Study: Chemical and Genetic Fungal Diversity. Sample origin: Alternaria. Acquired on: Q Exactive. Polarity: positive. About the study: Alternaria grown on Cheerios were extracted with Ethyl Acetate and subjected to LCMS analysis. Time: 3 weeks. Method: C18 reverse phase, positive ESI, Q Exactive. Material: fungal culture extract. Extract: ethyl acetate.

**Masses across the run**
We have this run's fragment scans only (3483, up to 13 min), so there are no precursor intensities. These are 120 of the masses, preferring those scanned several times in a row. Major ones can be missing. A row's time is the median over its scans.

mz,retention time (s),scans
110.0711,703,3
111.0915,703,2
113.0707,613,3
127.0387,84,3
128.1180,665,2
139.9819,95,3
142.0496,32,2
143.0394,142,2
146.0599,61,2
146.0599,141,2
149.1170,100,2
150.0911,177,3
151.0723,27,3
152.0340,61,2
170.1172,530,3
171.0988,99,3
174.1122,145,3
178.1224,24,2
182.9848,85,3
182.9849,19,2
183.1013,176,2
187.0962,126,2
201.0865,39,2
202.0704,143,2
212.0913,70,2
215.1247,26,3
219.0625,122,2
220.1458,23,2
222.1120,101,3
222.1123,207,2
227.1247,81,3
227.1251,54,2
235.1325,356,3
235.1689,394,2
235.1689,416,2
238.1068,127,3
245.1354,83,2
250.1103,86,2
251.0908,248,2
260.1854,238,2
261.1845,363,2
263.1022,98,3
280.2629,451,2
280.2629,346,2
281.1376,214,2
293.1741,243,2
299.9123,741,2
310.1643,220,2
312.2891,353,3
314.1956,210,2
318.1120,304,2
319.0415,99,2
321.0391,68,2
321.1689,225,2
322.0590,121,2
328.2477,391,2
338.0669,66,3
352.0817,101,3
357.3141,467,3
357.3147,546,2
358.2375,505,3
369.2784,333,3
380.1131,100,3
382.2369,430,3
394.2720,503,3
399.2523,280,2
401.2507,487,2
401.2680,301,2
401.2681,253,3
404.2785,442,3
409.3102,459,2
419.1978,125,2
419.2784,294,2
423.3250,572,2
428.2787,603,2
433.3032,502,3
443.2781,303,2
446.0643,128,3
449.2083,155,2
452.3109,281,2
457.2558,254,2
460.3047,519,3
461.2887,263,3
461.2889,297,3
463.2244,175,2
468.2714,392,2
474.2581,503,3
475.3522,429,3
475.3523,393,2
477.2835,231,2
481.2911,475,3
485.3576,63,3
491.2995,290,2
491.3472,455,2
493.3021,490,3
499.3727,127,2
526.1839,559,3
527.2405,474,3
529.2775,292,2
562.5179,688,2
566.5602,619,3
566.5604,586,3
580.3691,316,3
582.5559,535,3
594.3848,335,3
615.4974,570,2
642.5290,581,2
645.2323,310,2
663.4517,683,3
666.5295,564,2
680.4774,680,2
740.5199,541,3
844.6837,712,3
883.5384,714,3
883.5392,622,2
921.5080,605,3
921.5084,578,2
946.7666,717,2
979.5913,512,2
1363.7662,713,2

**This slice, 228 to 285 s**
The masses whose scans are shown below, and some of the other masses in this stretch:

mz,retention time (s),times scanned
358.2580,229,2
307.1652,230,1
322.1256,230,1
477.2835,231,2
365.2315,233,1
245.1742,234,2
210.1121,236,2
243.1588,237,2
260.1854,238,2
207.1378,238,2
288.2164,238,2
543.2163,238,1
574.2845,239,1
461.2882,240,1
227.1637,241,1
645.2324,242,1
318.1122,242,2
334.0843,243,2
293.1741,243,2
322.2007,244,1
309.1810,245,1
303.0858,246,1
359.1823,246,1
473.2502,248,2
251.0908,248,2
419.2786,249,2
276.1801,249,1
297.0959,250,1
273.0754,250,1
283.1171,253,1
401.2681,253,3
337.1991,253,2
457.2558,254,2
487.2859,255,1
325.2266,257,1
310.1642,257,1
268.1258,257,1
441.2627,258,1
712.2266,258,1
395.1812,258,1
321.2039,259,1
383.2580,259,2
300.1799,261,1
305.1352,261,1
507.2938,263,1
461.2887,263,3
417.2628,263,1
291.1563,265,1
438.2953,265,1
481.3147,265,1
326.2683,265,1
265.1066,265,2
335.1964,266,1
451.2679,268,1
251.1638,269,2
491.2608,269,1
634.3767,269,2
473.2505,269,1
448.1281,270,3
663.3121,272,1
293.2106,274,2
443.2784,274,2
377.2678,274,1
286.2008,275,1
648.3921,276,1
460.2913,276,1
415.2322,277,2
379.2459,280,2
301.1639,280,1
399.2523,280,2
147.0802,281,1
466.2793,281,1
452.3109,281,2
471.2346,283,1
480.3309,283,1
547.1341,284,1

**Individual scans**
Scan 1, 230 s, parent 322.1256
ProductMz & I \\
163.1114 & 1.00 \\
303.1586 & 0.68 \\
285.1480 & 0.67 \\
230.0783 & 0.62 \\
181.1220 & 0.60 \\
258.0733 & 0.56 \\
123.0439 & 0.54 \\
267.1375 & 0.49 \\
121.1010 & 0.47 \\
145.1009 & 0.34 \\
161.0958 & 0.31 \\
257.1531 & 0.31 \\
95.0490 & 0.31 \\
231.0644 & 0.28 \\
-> C14H21NNaO6+; most likely C14H21NO6 as [M+Na]+. No structure assigned. This ion alone may not settle the call.
Peak assignments:
  95.0490 = C6H7O+
  123.0439 = C7H7O2+ (loss of C7H14NNaO4)
  145.1009 = C11H13+ (loss of C3H8NNaO6)
  161.0958 = C11H13O+ (loss of C3H8NNaO5)
  163.1114 = C11H15O+ (loss of C3H6NNaO5)
  181.1220 = C11H17O2+ (loss of C3H4NNaO4)
  230.0783 = C11H13NNaO3+ (loss of C3H8O3)
  231.0644 = C13H11O4+

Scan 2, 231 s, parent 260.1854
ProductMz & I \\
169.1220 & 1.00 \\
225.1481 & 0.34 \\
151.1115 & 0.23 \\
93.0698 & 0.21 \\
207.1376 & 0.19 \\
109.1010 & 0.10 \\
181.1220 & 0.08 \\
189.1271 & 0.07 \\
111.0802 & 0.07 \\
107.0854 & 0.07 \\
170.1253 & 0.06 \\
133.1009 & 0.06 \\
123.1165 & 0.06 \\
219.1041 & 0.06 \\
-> C13H26NO4+; most likely C13H22O4 as [M+NH4]+. No structure assigned.
Peak assignments:
  93.0698 = C7H9+
  107.0854 = C8H11+
  109.1010 = C8H13+ (loss of C5H13NO4)
  111.0802 = C7H11O+ (loss of C6H15NO3)
  123.1165 = C9H15+ (loss of C4H11NO4)
  133.1009 = C10H13+
  151.1115 = C10H15O+
  169.1220 = C10H17O2+ (loss of C3H9NO2)
  181.1220 = C11H17O2+
  189.1271 = C13H17O+
  207.1376 = C13H19O2+ (loss of 2 H2O + NH3)
  225.1481 = C13H21O3+ (loss of H2O + NH3)

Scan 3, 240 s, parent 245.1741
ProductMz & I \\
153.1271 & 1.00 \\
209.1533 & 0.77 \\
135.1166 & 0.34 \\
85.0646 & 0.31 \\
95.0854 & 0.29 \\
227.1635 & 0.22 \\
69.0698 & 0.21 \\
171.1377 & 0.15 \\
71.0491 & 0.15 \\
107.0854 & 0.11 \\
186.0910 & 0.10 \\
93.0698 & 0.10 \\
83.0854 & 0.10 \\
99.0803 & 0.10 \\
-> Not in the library, but it fragments like 2-[(2R,5S)-5-[(2S)-2-hydroxybutyl]oxolan-2-yl]propanoic acid (CCC(O)CC1CCC(C(C)C(=O)O)O1) offset by +28.0313 = +C2H4. (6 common, 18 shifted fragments) Likely C13H24O4, observed as [M+H]+. The formula is firmer than the structure.
Peak assignments:
  69.0698 = C5H9+ (loss of C8H16O4)
  71.0491 = C4H7O+ (loss of C9H18O3)
  83.0854 = C6H11+ (loss of C7H14O4)
  85.0646 = C5H9O+ (loss of C8H16O3)
  93.0698 = C7H9+
  95.0854 = C7H11+ (loss of C6H14O4)
  99.0803 = C6H11O+ (loss of C7H14O3)
  107.0854 = C8H11+
  135.1166 = C10H15+
  153.1271 = C10H17O+ (loss of C3H8O3)
  171.1377 = C10H19O2+ (loss of C3H6O2)
  209.1533 = C13H21O2+ (loss of 2 H2O)
  227.1635 = C13H23O3+ (loss of H2O)

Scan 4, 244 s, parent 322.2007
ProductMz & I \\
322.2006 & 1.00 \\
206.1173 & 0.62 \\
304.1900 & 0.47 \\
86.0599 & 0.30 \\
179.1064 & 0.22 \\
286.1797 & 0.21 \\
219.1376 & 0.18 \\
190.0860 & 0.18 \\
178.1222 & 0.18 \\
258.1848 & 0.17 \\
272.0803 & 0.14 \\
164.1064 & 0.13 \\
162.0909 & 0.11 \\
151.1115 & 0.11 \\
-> The ion is C18H28NO4+.
Peak assignments:
  86.0599 = C4H8NO+
  151.1115 = C10H15O+ (loss of C8H13NO3)
  162.0909 = C10H12NO+ (loss of C8H16O3)
  164.1064 = C10H14NO+ (loss of C8H14O3)
  178.1222 = C11H16NO+ (loss of C7H12O3)
  179.1064 = C11H15O2+ (loss of C7H13NO2)
  190.0860 = C11H12NO2+ (loss of C7H16O2)
  206.1173 = C12H16NO2+ (loss of C6H12O2)
  219.1376 = C14H19O2+ (loss of C4H9NO2)
  258.1848 = C17H24NO+ (loss of CH2O2 + H2O)
  286.1797 = C18H24NO2+ (loss of 2 H2O)
  304.1900 = C18H26NO3+ (loss of H2O)
  322.2006 = precursor

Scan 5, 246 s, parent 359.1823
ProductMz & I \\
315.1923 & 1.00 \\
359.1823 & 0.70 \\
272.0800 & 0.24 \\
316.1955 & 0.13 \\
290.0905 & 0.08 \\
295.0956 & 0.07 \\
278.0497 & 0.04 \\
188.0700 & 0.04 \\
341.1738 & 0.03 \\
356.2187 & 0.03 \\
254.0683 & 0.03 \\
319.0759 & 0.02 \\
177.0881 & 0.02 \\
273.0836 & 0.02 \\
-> C19H28NaO5+; most likely C19H28O5 as [M+Na]+. No structure assigned.
Peak assignments:
  315.1923 = C18H28NaO3+ (loss of CO2)
  359.1823 = precursor

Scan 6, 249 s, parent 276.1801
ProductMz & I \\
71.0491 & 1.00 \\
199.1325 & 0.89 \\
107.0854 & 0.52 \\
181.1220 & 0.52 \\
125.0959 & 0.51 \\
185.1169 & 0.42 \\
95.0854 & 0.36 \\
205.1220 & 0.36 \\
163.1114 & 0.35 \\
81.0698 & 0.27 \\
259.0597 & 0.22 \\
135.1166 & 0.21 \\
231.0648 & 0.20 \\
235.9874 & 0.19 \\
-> C13H26NO5+; most likely C13H22O5 as [M+NH4]+. No structure assigned.
Peak assignments:
  71.0491 = C4H7O+
  81.0698 = C6H9+ (loss of C7H17NO5)
  95.0854 = C7H11+ (loss of C6H15NO5)
  107.0854 = C8H11+
  125.0959 = C8H13O+ (loss of C5H13NO4)
  135.1166 = C10H15+
  163.1114 = C11H15O+
  181.1220 = C11H17O2+
  185.1169 = C10H17O3+ (loss of C3H9NO2)
  199.1325 = C11H19O3+ (loss of C2H7NO2)
  205.1220 = C13H17O2+

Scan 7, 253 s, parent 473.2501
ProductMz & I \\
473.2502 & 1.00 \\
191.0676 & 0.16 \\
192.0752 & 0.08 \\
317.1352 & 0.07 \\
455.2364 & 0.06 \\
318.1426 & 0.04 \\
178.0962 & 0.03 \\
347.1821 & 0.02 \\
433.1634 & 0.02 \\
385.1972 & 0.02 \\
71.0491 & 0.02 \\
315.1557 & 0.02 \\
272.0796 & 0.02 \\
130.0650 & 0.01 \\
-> C25H38NaO7+; most likely C25H38O7 as [M+Na]+. No structure assigned.
Peak assignments:
  71.0491 = C4H7O+
  191.0676 = C9H12NaO3+
  315.1557 = C17H24NaO4+ (loss of C8H14O3)
  317.1352 = C16H22NaO5+ (loss of C9H16O2)
  318.1426 = C16H23NaO5+•
  347.1821 = C18H28NaO5+ (loss of C7H10O2)
  385.1972 = C21H30NaO5+ (loss of C4H8O2)
  473.2502 = precursor

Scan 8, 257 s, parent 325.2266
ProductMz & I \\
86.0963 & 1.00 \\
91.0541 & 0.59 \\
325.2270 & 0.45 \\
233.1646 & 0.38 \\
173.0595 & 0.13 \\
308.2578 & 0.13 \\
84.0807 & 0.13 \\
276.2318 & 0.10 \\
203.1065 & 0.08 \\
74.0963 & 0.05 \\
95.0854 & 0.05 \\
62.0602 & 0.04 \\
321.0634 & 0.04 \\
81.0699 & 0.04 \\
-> Likely Denatonium, CC[N+](CC)(CC(=O)Nc1c(C)cccc1C)Cc1ccccc1 (C21H29N2O, [M]+).
Peak assignments:
  62.0602 = C2H8NO+
  74.0963 = C4H12N+
  84.0807 = C5H10N+
  86.0963 = C5H12N+
  91.0541 = C7H7+ benzyl/tropylium
  95.0854 = C7H11+
  233.1646 = C14H21N2O+ (loss of C7H8)
  325.2270 = precursor
Possible structures for C21H29N2O [M]+ (probability):
  Denatonium, CC[N+](CC)(CC(=O)Nc1c(C)cccc1C)Cc1ccccc1: 0.86
  something else: 0.14

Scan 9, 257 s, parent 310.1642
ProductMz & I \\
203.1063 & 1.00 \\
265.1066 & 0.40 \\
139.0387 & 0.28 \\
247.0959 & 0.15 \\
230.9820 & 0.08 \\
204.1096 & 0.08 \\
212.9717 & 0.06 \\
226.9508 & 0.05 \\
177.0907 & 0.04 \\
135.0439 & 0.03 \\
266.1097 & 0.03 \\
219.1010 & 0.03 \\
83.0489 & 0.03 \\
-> C16H24NO5+; most likely C16H20O5 as [M+NH4]+. No structure assigned.
Peak assignments:
  139.0387 = C7H7O3+ (loss of C9H17NO2)
  203.1063 = C13H15O2+ (loss of C3H9NO3)
  247.0959 = C14H15O4+
  265.1066 = C14H17O5+ (loss of C2H7N)

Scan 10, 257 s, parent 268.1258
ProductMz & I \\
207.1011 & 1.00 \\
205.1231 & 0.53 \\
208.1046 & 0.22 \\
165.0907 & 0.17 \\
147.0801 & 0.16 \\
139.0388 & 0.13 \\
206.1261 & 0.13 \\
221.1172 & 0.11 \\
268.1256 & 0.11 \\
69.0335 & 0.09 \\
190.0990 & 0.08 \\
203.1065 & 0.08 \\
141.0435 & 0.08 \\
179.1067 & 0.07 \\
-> By mass alone: 69.0335 C4H5O+.

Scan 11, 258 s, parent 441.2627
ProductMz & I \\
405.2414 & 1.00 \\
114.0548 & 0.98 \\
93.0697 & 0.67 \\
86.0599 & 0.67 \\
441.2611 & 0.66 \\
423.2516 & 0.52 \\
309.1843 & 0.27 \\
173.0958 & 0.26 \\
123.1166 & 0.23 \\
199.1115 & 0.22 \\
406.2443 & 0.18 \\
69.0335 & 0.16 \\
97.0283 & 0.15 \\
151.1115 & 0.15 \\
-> The ion is C27H37O5+. This scan alone may not settle the call.
Peak assignments:
  69.0335 = C4H5O+
  93.0697 = C7H9+
  97.0283 = C5H5O2+
  123.1166 = C9H15+
  151.1115 = C10H15O+
  173.0958 = C12H13O+
  199.1115 = C14H15O+
  309.1843 = C21H25O2+ (loss of C6H12O3)
  405.2414 = C27H33O3+ (loss of 2 H2O)
  423.2516 = C27H35O4+ (loss of H2O)
  441.2611 = precursor

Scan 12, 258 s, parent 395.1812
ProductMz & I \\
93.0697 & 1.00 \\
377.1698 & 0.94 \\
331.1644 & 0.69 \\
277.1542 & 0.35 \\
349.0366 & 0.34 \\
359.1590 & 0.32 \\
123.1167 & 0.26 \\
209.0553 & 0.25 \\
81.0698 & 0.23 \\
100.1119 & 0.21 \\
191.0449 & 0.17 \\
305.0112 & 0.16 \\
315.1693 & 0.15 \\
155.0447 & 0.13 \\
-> Precursor loses H2O to 377.1698, CH2O2 + H2O to 331.1644. By mass alone: 155.0447 C6H7N2O3+, 123.1167 C9H15+, 100.1119 C6H14N+, 93.0697 C7H9+, 81.0698 C6H9+. Tentative formulas, best first: C19H27N2O7+ 0.48.

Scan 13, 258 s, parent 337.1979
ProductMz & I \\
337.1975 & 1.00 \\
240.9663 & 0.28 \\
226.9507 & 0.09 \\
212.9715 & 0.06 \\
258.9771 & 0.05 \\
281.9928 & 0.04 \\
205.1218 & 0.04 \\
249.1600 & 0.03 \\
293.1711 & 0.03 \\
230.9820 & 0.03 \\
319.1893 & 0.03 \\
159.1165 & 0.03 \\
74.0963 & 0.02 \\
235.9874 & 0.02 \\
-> Best ion formula, uncertain: C15H25N6O3+. This scan alone may not settle the call.

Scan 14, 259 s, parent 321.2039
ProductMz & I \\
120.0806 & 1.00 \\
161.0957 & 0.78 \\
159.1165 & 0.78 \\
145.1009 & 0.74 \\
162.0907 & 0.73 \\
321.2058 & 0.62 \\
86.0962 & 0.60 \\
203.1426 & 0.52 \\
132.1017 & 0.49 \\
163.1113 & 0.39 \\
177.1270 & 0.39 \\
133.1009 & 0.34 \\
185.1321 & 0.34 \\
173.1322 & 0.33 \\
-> By mass alone: 173.1322 C13H17+, 163.1113 C11H15O+, 159.1165 C12H15+, 145.1009 C11H13+, 133.1009 C10H13+, 132.1017 C6H14NO2+, 120.0806 C8H10N+, 86.0962 C5H12N+. Commonly read as 120.0806 (phenylalanine immonium), 86.0962 (leucine or isoleucine immonium), though other structures fit.

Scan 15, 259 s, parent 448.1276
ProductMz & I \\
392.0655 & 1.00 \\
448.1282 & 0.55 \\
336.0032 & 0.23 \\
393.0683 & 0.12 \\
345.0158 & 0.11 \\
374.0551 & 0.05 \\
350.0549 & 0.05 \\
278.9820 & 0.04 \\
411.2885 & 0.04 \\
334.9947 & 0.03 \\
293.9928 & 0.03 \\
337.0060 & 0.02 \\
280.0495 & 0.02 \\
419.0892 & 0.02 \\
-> Likely metal adduct ion.

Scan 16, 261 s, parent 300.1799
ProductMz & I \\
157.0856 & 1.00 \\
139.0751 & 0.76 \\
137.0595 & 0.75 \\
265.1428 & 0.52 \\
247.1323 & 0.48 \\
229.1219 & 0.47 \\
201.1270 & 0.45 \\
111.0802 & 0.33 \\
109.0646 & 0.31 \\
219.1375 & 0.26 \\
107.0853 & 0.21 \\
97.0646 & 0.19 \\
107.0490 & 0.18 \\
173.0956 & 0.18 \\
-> C15H26NO5+; most likely C15H22O5 as [M+NH4]+. No structure assigned.
Peak assignments:
  97.0646 = C6H9O+
  107.0490 = C7H7O+ (loss of C8H19NO4)
  107.0853 = C8H11+ (loss of C7H15NO5)
  109.0646 = C7H9O+ (loss of C8H17NO4)
  111.0802 = C7H11O+ (loss of C8H15NO4)
  137.0595 = C8H9O2+ (loss of C7H17NO3)
  139.0751 = C8H11O2+ (loss of C7H15NO3)
  157.0856 = C8H13O3+ (loss of C7H13NO2)
  173.0956 = C12H13O+
  201.1270 = C14H17O+
  219.1375 = C14H19O2+
  229.1219 = C15H17O2+
  247.1323 = C15H19O3+ (loss of 2 H2O + NH3)
  265.1428 = C15H21O4+ (loss of H2O + NH3)

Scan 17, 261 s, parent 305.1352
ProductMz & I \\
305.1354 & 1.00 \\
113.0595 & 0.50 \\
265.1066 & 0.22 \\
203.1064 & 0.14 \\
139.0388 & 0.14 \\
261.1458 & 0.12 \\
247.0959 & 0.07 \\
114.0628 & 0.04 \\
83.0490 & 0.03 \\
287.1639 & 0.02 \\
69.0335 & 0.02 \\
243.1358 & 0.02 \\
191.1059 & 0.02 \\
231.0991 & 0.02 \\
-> Elutes with scan 16, and together they fit one molecule, C15H22O5, as [M+NH4]+ there and [M+Na]+ here. So this ion is probably C15H22NaO5+.
Peak assignments:
  69.0335 = C4H5O+
  83.0490 = C5H7O+
  113.0595 = C6H9O2+ (loss of C9H13NaO3)
  139.0388 = C7H7O3+ (loss of C8H15NaO2)
  203.1064 = C13H15O2+
  243.1358 = C14H20NaO2+ (loss of CH2O3)
  261.1458 = C14H22NaO3+ (loss of CO2)
  305.1354 = precursor

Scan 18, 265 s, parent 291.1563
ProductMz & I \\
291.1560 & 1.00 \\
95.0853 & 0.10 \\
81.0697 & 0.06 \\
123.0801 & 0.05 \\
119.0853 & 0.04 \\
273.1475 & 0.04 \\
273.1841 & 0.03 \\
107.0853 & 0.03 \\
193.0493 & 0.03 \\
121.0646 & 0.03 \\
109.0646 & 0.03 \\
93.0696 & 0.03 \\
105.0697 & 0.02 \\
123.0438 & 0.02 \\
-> The ion is C15H24NaO4+. This ion alone may not settle the call.
Peak assignments:
  81.0697 = C6H9+
  93.0696 = C7H9+ (loss of C8H15NaO4)
  95.0853 = C7H11+ (loss of C8H13NaO4)
  105.0697 = C8H9+ (loss of C7H15NaO4)
  107.0853 = C8H11+ (loss of C7H13NaO4)
  109.0646 = C7H9O+ (loss of C8H15NaO3)
  119.0853 = C9H11+ (loss of C6H13NaO4)
  121.0646 = C8H9O+ (loss of C7H15NaO3)
  123.0438 = C7H7O2+ (loss of C8H17NaO2)
  123.0801 = C8H11O+ (loss of C7H13NaO3)
  291.1560 = precursor

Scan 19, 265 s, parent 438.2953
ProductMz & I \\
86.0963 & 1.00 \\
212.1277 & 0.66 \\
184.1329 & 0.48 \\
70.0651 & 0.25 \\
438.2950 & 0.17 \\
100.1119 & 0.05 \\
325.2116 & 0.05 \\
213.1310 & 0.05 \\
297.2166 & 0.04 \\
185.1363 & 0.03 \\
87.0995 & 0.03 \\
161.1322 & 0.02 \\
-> C23H40N3O5+; most likely C23H39N3O5 as [M+H]+. No structure assigned. Likely class: Peptidomimetics.
Peak assignments:
  70.0651 = C4H8N+
  86.0963 = C5H12N+
  100.1119 = C6H14N+
  184.1329 = C10H18NO2+
  212.1277 = C11H18NO3+
  325.2116 = C17H29N2O4+ (loss of C6H11NO)
  438.2950 = precursor

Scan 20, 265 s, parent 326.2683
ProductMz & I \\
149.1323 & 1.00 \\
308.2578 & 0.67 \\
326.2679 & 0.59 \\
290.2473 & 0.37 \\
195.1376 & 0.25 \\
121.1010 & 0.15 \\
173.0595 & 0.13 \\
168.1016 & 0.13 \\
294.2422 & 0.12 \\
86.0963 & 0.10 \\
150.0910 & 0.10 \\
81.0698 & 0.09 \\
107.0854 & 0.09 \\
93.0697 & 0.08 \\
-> C19H36NO3+; most likely C19H35NO3 as [M+H]+. No structure assigned.
Peak assignments:
  81.0698 = C6H9+
  86.0963 = C5H12N+
  93.0697 = C7H9+
  107.0854 = C8H11+
  149.1323 = C11H17+ (loss of C8H19NO3)
  150.0910 = C9H12NO+
  168.1016 = C9H14NO2+ (loss of C10H22O)
  195.1376 = C12H19O2+ (loss of C7H17NO)
  290.2473 = C19H32NO+ (loss of 2 H2O)
  294.2422 = C18H32NO2+ (loss of CH4O)
  308.2578 = C19H34NO2+ (loss of H2O)
  326.2679 = precursor
Possible structures for C19H35NO3 [M+H]+ (probability):
  Fluvirucinin C2, CCC1CCCC(O)(CC)CCCNC(=O)C(CC)C(=O)CC1: 0.14
  something else: 0.86

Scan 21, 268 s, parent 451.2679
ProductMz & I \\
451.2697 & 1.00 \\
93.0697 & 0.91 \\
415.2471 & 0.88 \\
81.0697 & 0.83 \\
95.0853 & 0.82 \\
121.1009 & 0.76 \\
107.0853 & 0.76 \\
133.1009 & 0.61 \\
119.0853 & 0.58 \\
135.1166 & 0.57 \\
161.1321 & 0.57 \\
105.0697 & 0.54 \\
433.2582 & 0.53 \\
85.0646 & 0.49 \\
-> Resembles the [M+H-2H2O]+ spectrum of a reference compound (CC1CCC2(CO)C(C(=O)O)=CCCC2C1(C)CCC(CO)CCO, m/z 319.2268); the precursor differs by +C5H8O4. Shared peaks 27, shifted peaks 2. Ion formula C25H39O7+. The formula is firmer than the structure.
Peak assignments:
  81.0697 = C6H9+
  85.0646 = C5H9O+
  93.0697 = C7H9+
  95.0853 = C7H11+
  105.0697 = C8H9+
  107.0853 = C8H11+
  119.0853 = C9H11+
  133.1009 = C10H13+
  135.1166 = C10H15+
  161.1321 = C12H17+
  415.2471 = C25H35O5+ (loss of 2 H2O)
  433.2582 = C25H37O6+ (loss of H2O)
  451.2697 = precursor

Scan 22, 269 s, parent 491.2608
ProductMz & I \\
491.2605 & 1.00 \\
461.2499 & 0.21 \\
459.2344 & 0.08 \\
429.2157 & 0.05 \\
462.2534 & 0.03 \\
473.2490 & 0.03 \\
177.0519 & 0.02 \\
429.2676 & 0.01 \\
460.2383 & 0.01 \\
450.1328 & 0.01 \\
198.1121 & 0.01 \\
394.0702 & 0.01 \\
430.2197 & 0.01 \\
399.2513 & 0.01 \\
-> C25H40NaO8+; most likely C25H40O8 as [M+Na]+. No structure assigned.
Peak assignments:
  177.0519 = C8H10NaO3+
  459.2344 = C24H36NaO7+ (loss of CH4O)
  461.2499 = C24H38NaO7+ (loss of CH2O)
  473.2490 = C25H38NaO7+ (loss of H2O)
  491.2605 = precursor

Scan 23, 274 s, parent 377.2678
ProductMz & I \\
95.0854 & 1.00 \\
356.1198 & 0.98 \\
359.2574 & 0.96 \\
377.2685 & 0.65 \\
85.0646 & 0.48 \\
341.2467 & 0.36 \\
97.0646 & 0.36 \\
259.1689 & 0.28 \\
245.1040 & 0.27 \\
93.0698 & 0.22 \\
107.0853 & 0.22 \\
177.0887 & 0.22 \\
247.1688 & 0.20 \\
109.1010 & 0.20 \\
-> The ion is C23H37O4+.
Peak assignments:
  85.0646 = C5H9O+
  93.0698 = C7H9+
  95.0854 = C7H11+
  97.0646 = C6H9O+
  107.0853 = C8H11+
  109.1010 = C8H13+
  247.1688 = C16H23O2+ (loss of C7H14O2)
  259.1689 = C17H23O2+ (loss of C6H14O2)
  341.2467 = C23H33O2+ (loss of 2 H2O)
  359.2574 = C23H35O3+ (loss of H2O)
  377.2685 = precursor

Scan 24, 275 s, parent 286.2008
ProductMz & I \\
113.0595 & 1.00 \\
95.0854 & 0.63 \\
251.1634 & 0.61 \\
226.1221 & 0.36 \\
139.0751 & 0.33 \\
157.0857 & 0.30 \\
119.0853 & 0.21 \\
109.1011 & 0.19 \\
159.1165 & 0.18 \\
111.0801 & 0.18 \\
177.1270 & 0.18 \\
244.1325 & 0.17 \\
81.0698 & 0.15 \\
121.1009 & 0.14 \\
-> Best ion formula, uncertain: C15H28NO4+.
Peak assignments:
  81.0698 = C6H9+
  95.0854 = C7H11+ (loss of C8H17NO4)
  109.1011 = C8H13+ (loss of C7H15NO4)
  111.0801 = C7H11O+ (loss of C8H17NO3)
  113.0595 = C6H9O2+ (loss of C9H19NO2)
  119.0853 = C9H11+
  139.0751 = C8H11O2+ (loss of C7H17NO2)
  157.0857 = C8H13O3+ (loss of C7H15NO)
  159.1165 = C12H15+
  177.1270 = C12H17O+
  251.1634 = C15H23O3+ (loss of H2O + NH3)

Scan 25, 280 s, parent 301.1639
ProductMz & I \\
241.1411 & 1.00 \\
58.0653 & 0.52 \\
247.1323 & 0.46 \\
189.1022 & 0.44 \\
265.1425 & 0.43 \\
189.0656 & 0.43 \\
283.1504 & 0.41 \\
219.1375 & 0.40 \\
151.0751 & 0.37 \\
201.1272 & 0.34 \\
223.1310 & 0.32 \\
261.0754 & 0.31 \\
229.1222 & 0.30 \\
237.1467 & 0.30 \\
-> Best ion formula, uncertain: C15H25O6+. This ion alone may not settle the call.
Peak assignments:
  151.0751 = C9H11O2+ (loss of C6H14O4)
  201.1272 = C14H17O+
  219.1375 = C14H19O2+
  229.1222 = C15H17O2+
  247.1323 = C15H19O3+ (loss of 3 H2O)
  265.1425 = C15H21O4+ (loss of 2 H2O)

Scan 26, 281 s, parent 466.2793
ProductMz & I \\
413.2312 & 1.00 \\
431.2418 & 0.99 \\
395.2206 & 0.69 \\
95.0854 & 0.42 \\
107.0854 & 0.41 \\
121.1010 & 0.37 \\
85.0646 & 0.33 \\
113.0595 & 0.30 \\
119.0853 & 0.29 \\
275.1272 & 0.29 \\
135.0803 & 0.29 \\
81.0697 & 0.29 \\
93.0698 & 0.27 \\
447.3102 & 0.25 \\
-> The ion is C25H40NO7+.
Peak assignments:
  81.0697 = C6H9+
  85.0646 = C5H9O+
  93.0698 = C7H9+
  95.0854 = C7H11+
  107.0854 = C8H11+
  113.0595 = C6H9O2+
  119.0853 = C9H11+
  135.0803 = C9H11O+
  275.1272 = C16H19O4+ (loss of C9H21NO3)
  395.2206 = C25H31O4+
  413.2312 = C25H33O5+ (loss of 2 H2O + NH3)
  431.2418 = C25H35O6+ (loss of H2O + NH3)

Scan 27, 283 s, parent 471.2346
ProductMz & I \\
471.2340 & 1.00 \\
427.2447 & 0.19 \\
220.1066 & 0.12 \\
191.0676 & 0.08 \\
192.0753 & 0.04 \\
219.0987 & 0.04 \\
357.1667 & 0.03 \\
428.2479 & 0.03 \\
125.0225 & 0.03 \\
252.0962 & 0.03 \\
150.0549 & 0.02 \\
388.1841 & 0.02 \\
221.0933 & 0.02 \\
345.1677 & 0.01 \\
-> C25H36NaO7+; most likely C25H36O7 as [M+Na]+. No structure assigned.
Peak assignments:
  125.0225 = C6H5O3+
  191.0676 = C9H12NaO3+
  219.0987 = C11H16NaO3+
  221.0933 = C14H14NaO+
  357.1667 = C19H26NaO5+ (loss of C6H10O2)
  388.1841 = C20H29NaO6+•
  427.2447 = C24H36NaO5+ (loss of CO2)
  471.2340 = precursor

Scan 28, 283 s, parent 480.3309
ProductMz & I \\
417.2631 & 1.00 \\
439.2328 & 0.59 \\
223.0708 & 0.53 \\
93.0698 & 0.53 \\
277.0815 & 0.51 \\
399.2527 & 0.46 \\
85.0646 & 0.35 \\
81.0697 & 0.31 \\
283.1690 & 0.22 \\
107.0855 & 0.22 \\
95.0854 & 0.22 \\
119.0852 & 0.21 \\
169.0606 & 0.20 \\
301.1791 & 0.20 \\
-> C27H46NO6+; most likely C27H42O6 as [M+NH4]+. No structure assigned.
Peak assignments:
  81.0697 = C6H9+
  85.0646 = C5H9O+
  93.0698 = C7H9+
  95.0854 = C7H11+
  107.0855 = C8H11+
  119.0852 = C9H11+
  399.2527 = C25H35O4+
  417.2631 = C25H37O5+

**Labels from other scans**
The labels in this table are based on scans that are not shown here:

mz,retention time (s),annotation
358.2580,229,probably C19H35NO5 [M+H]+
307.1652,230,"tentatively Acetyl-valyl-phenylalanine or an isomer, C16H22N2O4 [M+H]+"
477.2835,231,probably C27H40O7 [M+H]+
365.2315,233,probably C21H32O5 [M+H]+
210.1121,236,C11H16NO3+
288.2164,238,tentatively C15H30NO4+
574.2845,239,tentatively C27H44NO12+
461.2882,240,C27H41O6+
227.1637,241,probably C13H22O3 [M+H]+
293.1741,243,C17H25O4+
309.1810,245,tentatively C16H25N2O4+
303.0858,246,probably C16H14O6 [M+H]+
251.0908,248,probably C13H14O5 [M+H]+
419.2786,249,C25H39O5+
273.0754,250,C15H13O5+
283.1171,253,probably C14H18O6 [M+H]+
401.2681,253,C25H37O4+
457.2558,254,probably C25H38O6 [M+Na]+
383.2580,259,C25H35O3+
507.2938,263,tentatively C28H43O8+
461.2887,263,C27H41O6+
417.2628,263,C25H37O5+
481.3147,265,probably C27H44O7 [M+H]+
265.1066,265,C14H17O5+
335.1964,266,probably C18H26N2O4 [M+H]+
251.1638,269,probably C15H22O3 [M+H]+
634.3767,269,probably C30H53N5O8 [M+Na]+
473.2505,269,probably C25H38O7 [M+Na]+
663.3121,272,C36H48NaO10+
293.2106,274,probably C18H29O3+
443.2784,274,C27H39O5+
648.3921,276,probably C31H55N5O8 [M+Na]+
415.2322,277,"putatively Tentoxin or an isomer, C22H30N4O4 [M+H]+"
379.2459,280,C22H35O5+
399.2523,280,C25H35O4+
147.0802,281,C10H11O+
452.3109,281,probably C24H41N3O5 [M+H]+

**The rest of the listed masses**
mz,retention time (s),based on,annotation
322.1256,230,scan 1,probably C14H21NO6 [M+Na]+
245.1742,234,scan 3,probably C13H24O4 [M+H]+
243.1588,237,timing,probably [M+H]+ of the molecule that gives 260.1854 (C13H22O4)
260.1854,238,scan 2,probably C13H22O4 [M+NH4]+
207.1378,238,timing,probably [M+H-2H2O]+ of the molecule that gives 260.1854 (C13H22O4)
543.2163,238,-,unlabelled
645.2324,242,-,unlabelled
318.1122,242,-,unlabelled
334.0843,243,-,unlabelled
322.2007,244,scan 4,C18H28NO4+
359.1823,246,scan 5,probably C19H28O5 [M+Na]+
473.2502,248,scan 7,probably C25H38O7 [M+Na]+
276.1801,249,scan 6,probably C13H22O5 [M+NH4]+
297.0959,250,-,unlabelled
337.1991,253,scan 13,tentatively C15H25N6O3+
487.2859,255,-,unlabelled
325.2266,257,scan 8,"likely Denatonium, C21H29N2O [M]+, usually a lab contaminant"
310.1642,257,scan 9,probably C16H20O5 [M+NH4]+
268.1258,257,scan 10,unlabelled
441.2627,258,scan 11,probably C27H37O5+
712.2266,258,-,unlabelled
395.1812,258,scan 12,unlabelled
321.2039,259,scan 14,unlabelled
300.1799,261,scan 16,probably C15H22O5 [M+NH4]+
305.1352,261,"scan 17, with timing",probably [M+Na]+ of the molecule that gives 300.1799 (C15H22O5)
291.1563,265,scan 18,probably C15H24NaO4+
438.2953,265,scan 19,probably C23H39N3O5 [M+H]+
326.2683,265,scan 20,probably C19H35NO3 [M+H]+
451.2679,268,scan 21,C25H39O7+
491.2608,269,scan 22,probably C25H40O8 [M+Na]+
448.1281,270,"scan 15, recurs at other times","probably a metal adduct ion (perhaps background, or a peak's tail)"
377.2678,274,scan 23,C23H37O4+
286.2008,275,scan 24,tentatively C15H28NO4+
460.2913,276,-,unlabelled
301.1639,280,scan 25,tentatively C15H25O6+
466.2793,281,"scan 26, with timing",probably [M+NH4]+ of the molecule that gives 471.2346 (C25H36O7)
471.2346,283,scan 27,probably C25H36O7 [M+Na]+
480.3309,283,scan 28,probably C27H42O6 [M+NH4]+
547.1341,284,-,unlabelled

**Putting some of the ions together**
- At 238 s, 3 masses probably come from one molecule, C13H22O4: 260.1854 [M+NH4]+, 243.1588 [M+H]+ and 207.1378 [M+H-2H2O]+.
- At 261 s, 2 masses probably come from one molecule, C15H22O5: 300.1799 [M+NH4]+ and 305.1352 [M+Na]+.
- At 283 s, 2 masses probably come from one molecule, C25H36O7: 471.2346 [M+Na]+ and 466.2793 [M+NH4]+.